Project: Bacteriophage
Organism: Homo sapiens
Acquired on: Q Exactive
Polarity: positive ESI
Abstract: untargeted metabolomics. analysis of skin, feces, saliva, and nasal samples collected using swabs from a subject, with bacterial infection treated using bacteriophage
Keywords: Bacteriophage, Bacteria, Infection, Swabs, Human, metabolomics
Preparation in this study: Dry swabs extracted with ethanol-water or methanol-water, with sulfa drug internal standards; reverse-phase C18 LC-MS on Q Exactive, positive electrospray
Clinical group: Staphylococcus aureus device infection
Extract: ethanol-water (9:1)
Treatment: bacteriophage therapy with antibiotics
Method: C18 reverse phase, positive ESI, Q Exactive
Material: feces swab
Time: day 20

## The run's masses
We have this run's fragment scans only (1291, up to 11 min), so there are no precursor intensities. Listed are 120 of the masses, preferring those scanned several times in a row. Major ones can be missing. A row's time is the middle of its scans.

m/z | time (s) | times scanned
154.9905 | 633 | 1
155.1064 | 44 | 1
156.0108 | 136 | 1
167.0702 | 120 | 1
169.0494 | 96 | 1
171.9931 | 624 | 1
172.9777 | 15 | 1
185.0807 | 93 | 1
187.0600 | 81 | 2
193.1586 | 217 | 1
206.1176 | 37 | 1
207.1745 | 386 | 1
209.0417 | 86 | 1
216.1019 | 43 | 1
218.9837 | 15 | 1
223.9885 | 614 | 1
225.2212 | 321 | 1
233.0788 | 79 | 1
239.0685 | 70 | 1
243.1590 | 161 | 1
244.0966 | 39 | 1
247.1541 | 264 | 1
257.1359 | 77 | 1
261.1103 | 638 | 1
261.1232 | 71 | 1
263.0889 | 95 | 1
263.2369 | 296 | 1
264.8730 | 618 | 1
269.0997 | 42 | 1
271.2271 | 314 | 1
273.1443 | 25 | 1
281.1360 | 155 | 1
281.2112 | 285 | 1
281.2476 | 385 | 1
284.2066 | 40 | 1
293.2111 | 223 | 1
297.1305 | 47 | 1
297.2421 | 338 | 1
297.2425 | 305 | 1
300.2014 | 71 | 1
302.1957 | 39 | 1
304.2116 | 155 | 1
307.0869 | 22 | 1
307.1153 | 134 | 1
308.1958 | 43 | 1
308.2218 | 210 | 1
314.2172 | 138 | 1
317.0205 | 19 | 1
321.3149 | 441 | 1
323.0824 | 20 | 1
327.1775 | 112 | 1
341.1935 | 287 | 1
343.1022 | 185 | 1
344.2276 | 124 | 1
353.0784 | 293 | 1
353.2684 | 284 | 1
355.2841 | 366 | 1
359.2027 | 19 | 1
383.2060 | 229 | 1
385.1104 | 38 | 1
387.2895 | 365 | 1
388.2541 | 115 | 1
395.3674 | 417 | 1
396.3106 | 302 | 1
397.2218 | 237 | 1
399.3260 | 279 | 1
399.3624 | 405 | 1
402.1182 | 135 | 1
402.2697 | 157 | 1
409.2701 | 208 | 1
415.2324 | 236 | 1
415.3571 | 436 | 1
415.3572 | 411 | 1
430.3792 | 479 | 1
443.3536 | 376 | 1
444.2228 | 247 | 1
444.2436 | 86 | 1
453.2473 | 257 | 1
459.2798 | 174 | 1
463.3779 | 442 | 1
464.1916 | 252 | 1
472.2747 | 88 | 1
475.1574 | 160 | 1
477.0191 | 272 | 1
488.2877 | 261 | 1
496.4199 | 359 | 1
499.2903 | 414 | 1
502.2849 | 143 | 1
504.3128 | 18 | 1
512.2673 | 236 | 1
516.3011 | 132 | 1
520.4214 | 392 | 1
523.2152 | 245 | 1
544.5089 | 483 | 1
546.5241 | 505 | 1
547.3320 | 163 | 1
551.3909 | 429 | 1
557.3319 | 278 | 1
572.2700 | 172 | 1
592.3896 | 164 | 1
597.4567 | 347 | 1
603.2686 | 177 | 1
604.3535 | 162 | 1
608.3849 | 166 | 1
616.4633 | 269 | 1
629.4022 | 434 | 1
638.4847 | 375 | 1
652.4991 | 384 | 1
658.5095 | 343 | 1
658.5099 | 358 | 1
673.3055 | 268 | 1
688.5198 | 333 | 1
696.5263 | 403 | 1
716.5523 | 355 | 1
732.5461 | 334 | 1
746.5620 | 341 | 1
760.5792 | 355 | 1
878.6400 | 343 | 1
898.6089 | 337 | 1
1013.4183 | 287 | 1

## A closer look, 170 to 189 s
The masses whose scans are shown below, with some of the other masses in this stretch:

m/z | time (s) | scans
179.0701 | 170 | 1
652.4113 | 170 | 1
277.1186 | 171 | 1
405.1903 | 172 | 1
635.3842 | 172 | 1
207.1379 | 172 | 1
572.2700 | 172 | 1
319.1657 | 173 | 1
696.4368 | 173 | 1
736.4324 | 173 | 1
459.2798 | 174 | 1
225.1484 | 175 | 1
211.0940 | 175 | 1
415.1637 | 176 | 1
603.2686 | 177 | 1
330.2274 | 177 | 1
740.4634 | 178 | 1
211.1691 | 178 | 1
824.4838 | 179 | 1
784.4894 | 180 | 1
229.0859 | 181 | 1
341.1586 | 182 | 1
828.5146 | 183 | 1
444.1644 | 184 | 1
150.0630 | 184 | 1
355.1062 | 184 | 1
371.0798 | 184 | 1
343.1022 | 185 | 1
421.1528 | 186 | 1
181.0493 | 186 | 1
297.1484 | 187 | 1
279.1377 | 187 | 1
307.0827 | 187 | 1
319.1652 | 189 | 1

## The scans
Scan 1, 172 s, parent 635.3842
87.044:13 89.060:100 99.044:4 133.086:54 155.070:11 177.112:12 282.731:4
Likely HO-PEG14-OH, OCCOCCOCCOCCOCCOCCOCCOCCOCCOCCOCCOCCOCCOCCO (C28H58O15, [M+H]+). (p = 0.82). Likely class: Organooxygen compounds.
Possible structures for C28H58O15 [M+H]+ (probability):
0.82 HO-PEG14-OH, OCCOCCOCCOCCOCCOCCOCCOCCOCCOCCOCCOCCOCCOCCO
0.18 other
Assigned peaks:
87.044 C4H7O2+
89.060 C4H9O2+
99.044 C5H7O2+
133.086 C6H13O3+
155.070 C8H11O3+
177.112 C8H17O4+

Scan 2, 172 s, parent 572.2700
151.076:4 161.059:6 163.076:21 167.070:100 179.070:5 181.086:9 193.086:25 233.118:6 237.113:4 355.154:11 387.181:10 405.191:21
[M+NH4]+ of C27H38O12; a weak lead is Ssioriside, COc1cc(CC(CO)C(COC2OCC(O)C(O)C2O)Cc2cc(OC)c(O)c(OC)c2)cc(OC)c1O or something close to it. (p = 0.69). Likely class: Lignan glycosides.
Assigned peaks:
151.076 C9H11O2+
161.059 C10H9O2+
163.076 C10H11O2+
167.070 C9H11O3+
179.070 C10H11O3+
181.086 C10H13O3+
193.086 C11H13O3+
233.118 C14H17O3+
237.113 C13H17O4+
405.191 C22H29O7+

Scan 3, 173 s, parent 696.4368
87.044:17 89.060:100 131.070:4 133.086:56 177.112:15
Likely HO-PEG15-OH, OCCOCCOCCOCCOCCOCCOCCOCCOCCOCCOCCOCCOCCOCCOCCO (C30H62O16, [M+NH4]+). (p = 0.89). Likely class: Organooxygen compounds.
Possible structures for C30H62O16 [M+NH4]+ (probability):
0.89 HO-PEG15-OH, OCCOCCOCCOCCOCCOCCOCCOCCOCCOCCOCCOCCOCCOCCOCCO
0.11 other
Assigned peaks:
87.044 C4H7O2+
89.060 C4H9O2+
131.070 C6H11O3+
133.086 C6H13O3+
177.112 C8H17O4+

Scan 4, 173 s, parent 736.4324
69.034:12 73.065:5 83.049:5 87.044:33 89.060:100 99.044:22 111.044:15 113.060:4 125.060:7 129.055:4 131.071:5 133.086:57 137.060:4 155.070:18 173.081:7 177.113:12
Likely formula C32H62O17 ([M+NH4]+, ion C32H66NO17+). (p = 0.88).
Possible structures for C32H62O17 [M+NH4]+ (probability):
0.12 OCCOCCOCCOCCOCCOCCOCCOC1COC2C(OCCOCCOCCOCCOCCOCCO)COC12 (in silico)
0.88 other
Assigned peaks:
69.034 C4H5O+
73.065 C4H9O+
83.049 C5H7O+
87.044 C4H7O2+
89.060 C4H9O2+
99.044 C5H7O2+
111.044 C6H7O2+
113.060 C6H9O2+
125.060 C7H9O2+
129.055 C6H9O3+
131.071 C6H11O3+
133.086 C6H13O3+
137.060 C8H9O2+
155.070 C8H11O3+
173.081 C8H13O4+
177.113 C8H17O4+

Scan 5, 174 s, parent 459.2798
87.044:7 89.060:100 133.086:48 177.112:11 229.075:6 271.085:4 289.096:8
Likely decaethylene glycol, OCCOCCOCCOCCOCCOCCOCCOCCOCCOCCO (C20H42O11, [M+H]+). (p = 0.89). Likely class: Organooxygen compounds.
Possible structures for C20H42O11 [M+H]+ (probability):
0.89 decaethylene glycol, OCCOCCOCCOCCOCCOCCOCCOCCOCCOCCO
0.11 other
Assigned peaks:
87.044 C4H7O2+
89.060 C4H9O2+
133.086 C6H13O3+
177.112 C8H17O4+

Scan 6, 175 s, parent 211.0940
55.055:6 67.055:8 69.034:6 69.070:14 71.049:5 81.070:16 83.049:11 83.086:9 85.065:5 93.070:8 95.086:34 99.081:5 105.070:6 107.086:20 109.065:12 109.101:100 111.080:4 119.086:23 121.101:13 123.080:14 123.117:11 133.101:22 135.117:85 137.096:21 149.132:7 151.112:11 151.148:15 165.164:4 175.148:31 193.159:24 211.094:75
Likely formula C9H16O4 ([M+Na]+, ion C9H16NaO4+). A better scan would help confirm this. (p = 0.78).
Possible structures for C9H16O4 [M+Na]+ (probability):
0.09 Azelaic acid, O=C(O)CCCCCCCC(=O)O
0.03 4,6-dihydroxy-3,5,7-trimethyloxepan-2-one, CC1OC(=O)C(C)C(O)C(C)C1O
0.88 other
Assigned peaks:
55.055 C4H7+
67.055 C5H7+
69.034 C4H5O+
69.070 C5H9+
71.049 C4H7O+
81.070 C6H9+
83.049 C5H7O+
83.086 C6H11+
85.065 C5H9O+
93.070 C7H9+
95.086 C7H11+
99.081 C6H11O+
105.070 C8H9+
107.086 C8H11+
109.065 C7H9O+
109.101 C8H13+
111.080 C7H11O+
119.086 C9H11+
123.080 C8H11O+
137.096 C9H13O+
211.094 C9H16NaO4+ precursor

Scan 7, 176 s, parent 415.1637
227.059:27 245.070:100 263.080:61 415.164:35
Unassigned.

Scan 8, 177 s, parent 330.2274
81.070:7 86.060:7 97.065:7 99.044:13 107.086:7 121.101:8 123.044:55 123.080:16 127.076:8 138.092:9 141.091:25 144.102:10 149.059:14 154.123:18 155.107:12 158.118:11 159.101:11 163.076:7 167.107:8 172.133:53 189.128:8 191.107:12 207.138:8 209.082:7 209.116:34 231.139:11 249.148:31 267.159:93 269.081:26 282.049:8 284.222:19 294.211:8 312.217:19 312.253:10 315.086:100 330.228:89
The ion is C17H32NO5+. (p = 1.00).
Assigned peaks:
81.070 C6H9+
86.060 C4H8NO+
97.065 C6H9O+
99.044 C5H7O2+
107.086 C8H11+
121.101 C9H13+
123.044 C7H7O2+
123.080 C8H11O+
127.076 C7H11O2+
138.092 C8H12NO+
141.091 C8H13O2+
144.102 C7H14NO2+
149.059 C9H9O2+
154.123 C9H16NO+
155.107 C9H15O2+
158.118 C8H16NO2+
159.101 C8H15O3+
163.076 C10H11O2+
167.107 C10H15O2+
172.133 C9H18NO2+
231.139 C15H19O2+
249.148 C15H21O3+
267.159 C15H23O4+
284.222 C16H30NO3+ (loss of CH2O2)
312.217 C17H30NO4+ (loss of H2O)
330.228 C17H32NO5+ precursor

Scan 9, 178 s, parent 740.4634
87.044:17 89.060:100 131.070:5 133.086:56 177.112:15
Likely HO-PEG16-OH, OCCOCCOCCOCCOCCOCCOCCOCCOCCOCCOCCOCCOCCOCCOCCOCCO (C32H66O17, [M+NH4]+). (p = 0.84). Likely class: Organooxygen compounds.
Possible structures for C32H66O17 [M+NH4]+ (probability):
0.84 HO-PEG16-OH, OCCOCCOCCOCCOCCOCCOCCOCCOCCOCCOCCOCCOCCOCCOCCOCCO
0.16 other
Assigned peaks:
87.044 C4H7O2+
89.060 C4H9O2+
131.070 C6H11O3+
133.086 C6H13O3+
177.112 C8H17O4+

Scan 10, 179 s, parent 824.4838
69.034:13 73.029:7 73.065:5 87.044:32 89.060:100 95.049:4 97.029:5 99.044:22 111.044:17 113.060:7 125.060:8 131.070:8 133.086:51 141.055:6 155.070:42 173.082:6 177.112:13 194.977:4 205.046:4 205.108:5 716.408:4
Best ion formula, uncertain: C36H74NO19+. (p = 0.59).
Possible structures for C36H70O19 [M+NH4]+ (probability):
0.09 OCCOCCOCCOCCOCCOCCOCCOCCOC1COC2C(OCCOCCOCCOCCOCCOCCOCCO)COC12 (in silico)
0.03 OCCOCCOCCOCCOCCOCCOCCOCCOCCOC1COC2C(OCCOCCOCCOCCOCCOCCO)COC12 (in silico)
0.88 other
Assigned peaks:
69.034 C4H5O+
73.029 C3H5O2+
73.065 C4H9O+
87.044 C4H7O2+
89.060 C4H9O2+
95.049 C6H7O+
97.029 C5H5O2+
99.044 C5H7O2+
111.044 C6H7O2+
113.060 C6H9O2+
125.060 C7H9O2+
131.070 C6H11O3+
133.086 C6H13O3+
141.055 C7H9O3+
155.070 C8H11O3+
173.082 C8H13O4+
177.112 C8H17O4+

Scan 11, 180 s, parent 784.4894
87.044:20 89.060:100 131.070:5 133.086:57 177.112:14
Likely HO-PEG17-OH, OCCOCCOCCOCCOCCOCCOCCOCCOCCOCCOCCOCCOCCOCCOCCOCCOCCO (C34H70O18, [M+NH4]+). (p = 0.87). Likely class: Organooxygen compounds.
Possible structures for C34H70O18 [M+NH4]+ (probability):
0.87 HO-PEG17-OH, OCCOCCOCCOCCOCCOCCOCCOCCOCCOCCOCCOCCOCCOCCOCCOCCOCCO
0.13 other
Assigned peaks:
87.044 C4H7O2+
89.060 C4H9O2+
131.070 C6H11O3+
133.086 C6H13O3+
177.112 C8H17O4+

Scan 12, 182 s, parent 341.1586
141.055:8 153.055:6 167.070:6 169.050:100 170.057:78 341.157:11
By mass alone: 169.050 C8H9O4+, 167.070 C9H11O3+, 153.055 C8H9O3+, 141.055 C7H9O3+. Ranked ion formulas (unconfirmed): C17H25O7+ 0.35.

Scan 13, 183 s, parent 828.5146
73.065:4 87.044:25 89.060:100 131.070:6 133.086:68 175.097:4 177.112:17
[M+NH4]+ of C36H74O19; best candidate, uncertain: OCCOCCOCCOCCOCCOCCOCCOCCOCCOCCOCCOCCOCCOCCOCCOCCOCCOCCO. (p = 0.70). Likely class: Organooxygen compounds.
Possible structures for C36H74O19 [M+NH4]+ (probability):
0.70 OCCOCCOCCOCCOCCOCCOCCOCCOCCOCCOCCOCCOCCOCCOCCOCCOCCOCCO
0.30 other
Assigned peaks:
73.065 C4H9O+
87.044 C4H7O2+
89.060 C4H9O2+
131.070 C6H11O3+
133.086 C6H13O3+
175.097 C8H15O4+
177.112 C8H17O4+

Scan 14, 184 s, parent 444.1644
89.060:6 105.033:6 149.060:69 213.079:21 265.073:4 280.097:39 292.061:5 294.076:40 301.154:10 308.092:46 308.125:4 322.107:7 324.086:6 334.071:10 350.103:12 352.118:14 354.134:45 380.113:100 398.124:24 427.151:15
Losses from the precursor: C2H6O to 398.124. Ranked ion formulas (unconfirmed): C23H26NO8+ 0.58. Assuming C23H26NO8+: peaks explained: 398.124 C21H20NO7+, 380.113 C21H18NO6+, 354.134 C20H20NO5+, 352.118 C20H18NO5+, 350.103 C20H16NO5+, 324.086 C18H14NO5+, 322.107 C19H16NO4+, 308.092 C18H14NO4+, 294.076 C17H12NO4+, 280.097 C17H14NO3+, 149.060 C9H9O2+, 105.033 C7H5O+, 89.060 C4H9O2+.

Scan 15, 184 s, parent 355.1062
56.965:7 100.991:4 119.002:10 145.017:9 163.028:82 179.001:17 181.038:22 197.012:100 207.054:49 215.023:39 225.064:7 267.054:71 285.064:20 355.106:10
Reads as metal adduct ion. (p = 0.88)

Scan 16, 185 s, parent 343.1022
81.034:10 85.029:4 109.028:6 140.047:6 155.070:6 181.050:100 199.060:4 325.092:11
[M+H-H2O]+ of C15H20O10; a weak lead is COc1cc(C(=O)OCC2OC(O)C(O)C(O)C2O)cc(OC)c1O or something close to it. (p = 0.59). Likely class: Tannins.
Assigned peaks:
81.034 C5H5O+
85.029 C4H5O2+
109.028 C6H5O2+
155.070 C8H11O3+
181.050 C9H9O4+
199.060 C9H11O5+
325.092 C15H17O8+ (loss of H2O)

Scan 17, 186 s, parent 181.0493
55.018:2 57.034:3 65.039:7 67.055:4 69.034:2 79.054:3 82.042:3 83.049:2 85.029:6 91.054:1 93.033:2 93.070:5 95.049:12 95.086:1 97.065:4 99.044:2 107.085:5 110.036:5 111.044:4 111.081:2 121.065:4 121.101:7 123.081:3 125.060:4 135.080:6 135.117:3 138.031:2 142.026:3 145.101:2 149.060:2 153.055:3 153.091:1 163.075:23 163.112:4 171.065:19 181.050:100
The ion is C9H9O4+. (p = 1.00).
Assigned peaks:
55.018 C3H3O+
57.034 C3H5O+
65.039 C5H5+
67.055 C5H7+
69.034 C4H5O+
79.054 C6H7+
83.049 C5H7O+ (loss of C4H2O3)
85.029 C4H5O2+ (loss of C5H4O2)
91.054 C7H7+ (loss of C2H2O4)
93.033 C6H5O+ (loss of C3H4O3)
93.070 C7H9+ (loss of C2O4)
95.049 C6H7O+ (loss of C3H2O3)
97.065 C6H9O+ (loss of C3O3)
99.044 C5H7O2+ (loss of C4H2O2)
110.036 C6H6O2+•
111.044 C6H7O2+ (loss of C3H2O2)
125.060 C7H9O2+ (loss of C2O2)
138.031 C7H6O3+•
142.026 C6H6O4+•
153.055 C8H9O3+ (loss of CO)
181.050 C9H9O4+ precursor

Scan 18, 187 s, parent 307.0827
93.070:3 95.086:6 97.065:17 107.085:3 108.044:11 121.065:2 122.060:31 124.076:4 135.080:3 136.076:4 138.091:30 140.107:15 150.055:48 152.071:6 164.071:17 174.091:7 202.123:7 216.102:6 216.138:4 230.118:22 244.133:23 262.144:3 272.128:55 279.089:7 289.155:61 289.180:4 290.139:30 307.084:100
Losses from the precursor: CO to 279.089. By mass alone: 152.071 C8H10NO2+, 138.091 C8H12NO+, 136.076 C8H10NO+, 135.080 C9H11O+, 124.076 C7H10NO+, 122.060 C7H8NO+, 108.044 C6H6NO+, 97.065 C6H9O+, 95.086 C7H11+.

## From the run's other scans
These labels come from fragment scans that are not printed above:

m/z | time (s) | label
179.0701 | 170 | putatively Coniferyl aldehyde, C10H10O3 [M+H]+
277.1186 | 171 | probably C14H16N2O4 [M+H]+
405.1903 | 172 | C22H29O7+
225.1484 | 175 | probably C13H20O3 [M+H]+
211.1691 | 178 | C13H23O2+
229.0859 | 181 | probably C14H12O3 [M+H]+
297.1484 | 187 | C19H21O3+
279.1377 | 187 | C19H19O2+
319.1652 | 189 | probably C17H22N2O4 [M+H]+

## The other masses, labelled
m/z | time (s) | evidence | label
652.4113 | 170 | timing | probably [M+NH4]+ of the molecule that gives 635.3842 (likely HO-PEG14-OH), usually a lab contaminant
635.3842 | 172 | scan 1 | likely HO-PEG14-OH, C28H58O15 [M+H]+, usually a lab contaminant
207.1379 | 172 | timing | probably [M+H-H2O]+ of the molecule that gives 225.1484 (C13H20O3)
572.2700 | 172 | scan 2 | tentatively Ssioriside or an isomer, C27H38O12 [M+NH4]+
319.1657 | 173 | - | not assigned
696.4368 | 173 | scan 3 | likely HO-PEG15-OH, C30H62O16 [M+NH4]+, usually a lab contaminant
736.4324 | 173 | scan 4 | probably C32H62O17 [M+NH4]+, in a PEG-type series, so probably a contaminant
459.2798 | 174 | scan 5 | likely decaethylene glycol, C20H42O11 [M+H]+, usually a lab contaminant
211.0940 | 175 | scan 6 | probably C9H16O4 [M+Na]+
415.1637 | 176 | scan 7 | not assigned
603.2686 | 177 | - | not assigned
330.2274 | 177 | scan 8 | C17H32NO5+
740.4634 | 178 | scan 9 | likely HO-PEG16-OH, C32H66O17 [M+NH4]+, usually a lab contaminant
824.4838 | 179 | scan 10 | tentatively C36H74NO19+
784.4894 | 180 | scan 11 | likely HO-PEG17-OH, C34H70O18 [M+NH4]+, usually a lab contaminant
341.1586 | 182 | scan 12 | not assigned
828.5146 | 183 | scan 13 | tentatively OCCOCCOCCOCCOCCOCCOCCOCCOCCOCCOCCOCCOCCOCCOCCOCCOCCOCCO, C36H74O19 [M+NH4]+, usually a lab contaminant
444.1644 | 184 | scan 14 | not assigned
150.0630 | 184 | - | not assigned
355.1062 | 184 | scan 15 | probably a metal adduct ion
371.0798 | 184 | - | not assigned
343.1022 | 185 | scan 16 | tentatively COc1cc(C(=O)OCC2OC(O)C(O)C(O)C2O)cc(OC)c1O or an isomer, C15H20O10 [M+H-H2O]+
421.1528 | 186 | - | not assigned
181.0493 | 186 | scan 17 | C9H9O4+
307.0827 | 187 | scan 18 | not assigned

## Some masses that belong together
- At 172 s, 2 masses probably come from one molecule, likely HO-PEG14-OH (C28H58O15), usually a lab contaminant: 635.3842 [M+H]+ and 652.4113 [M+NH4]+.
- At 175 s, 2 masses probably come from one molecule, C13H20O3: 225.1484 [M+H]+ and 207.1379 [M+H-H2O]+.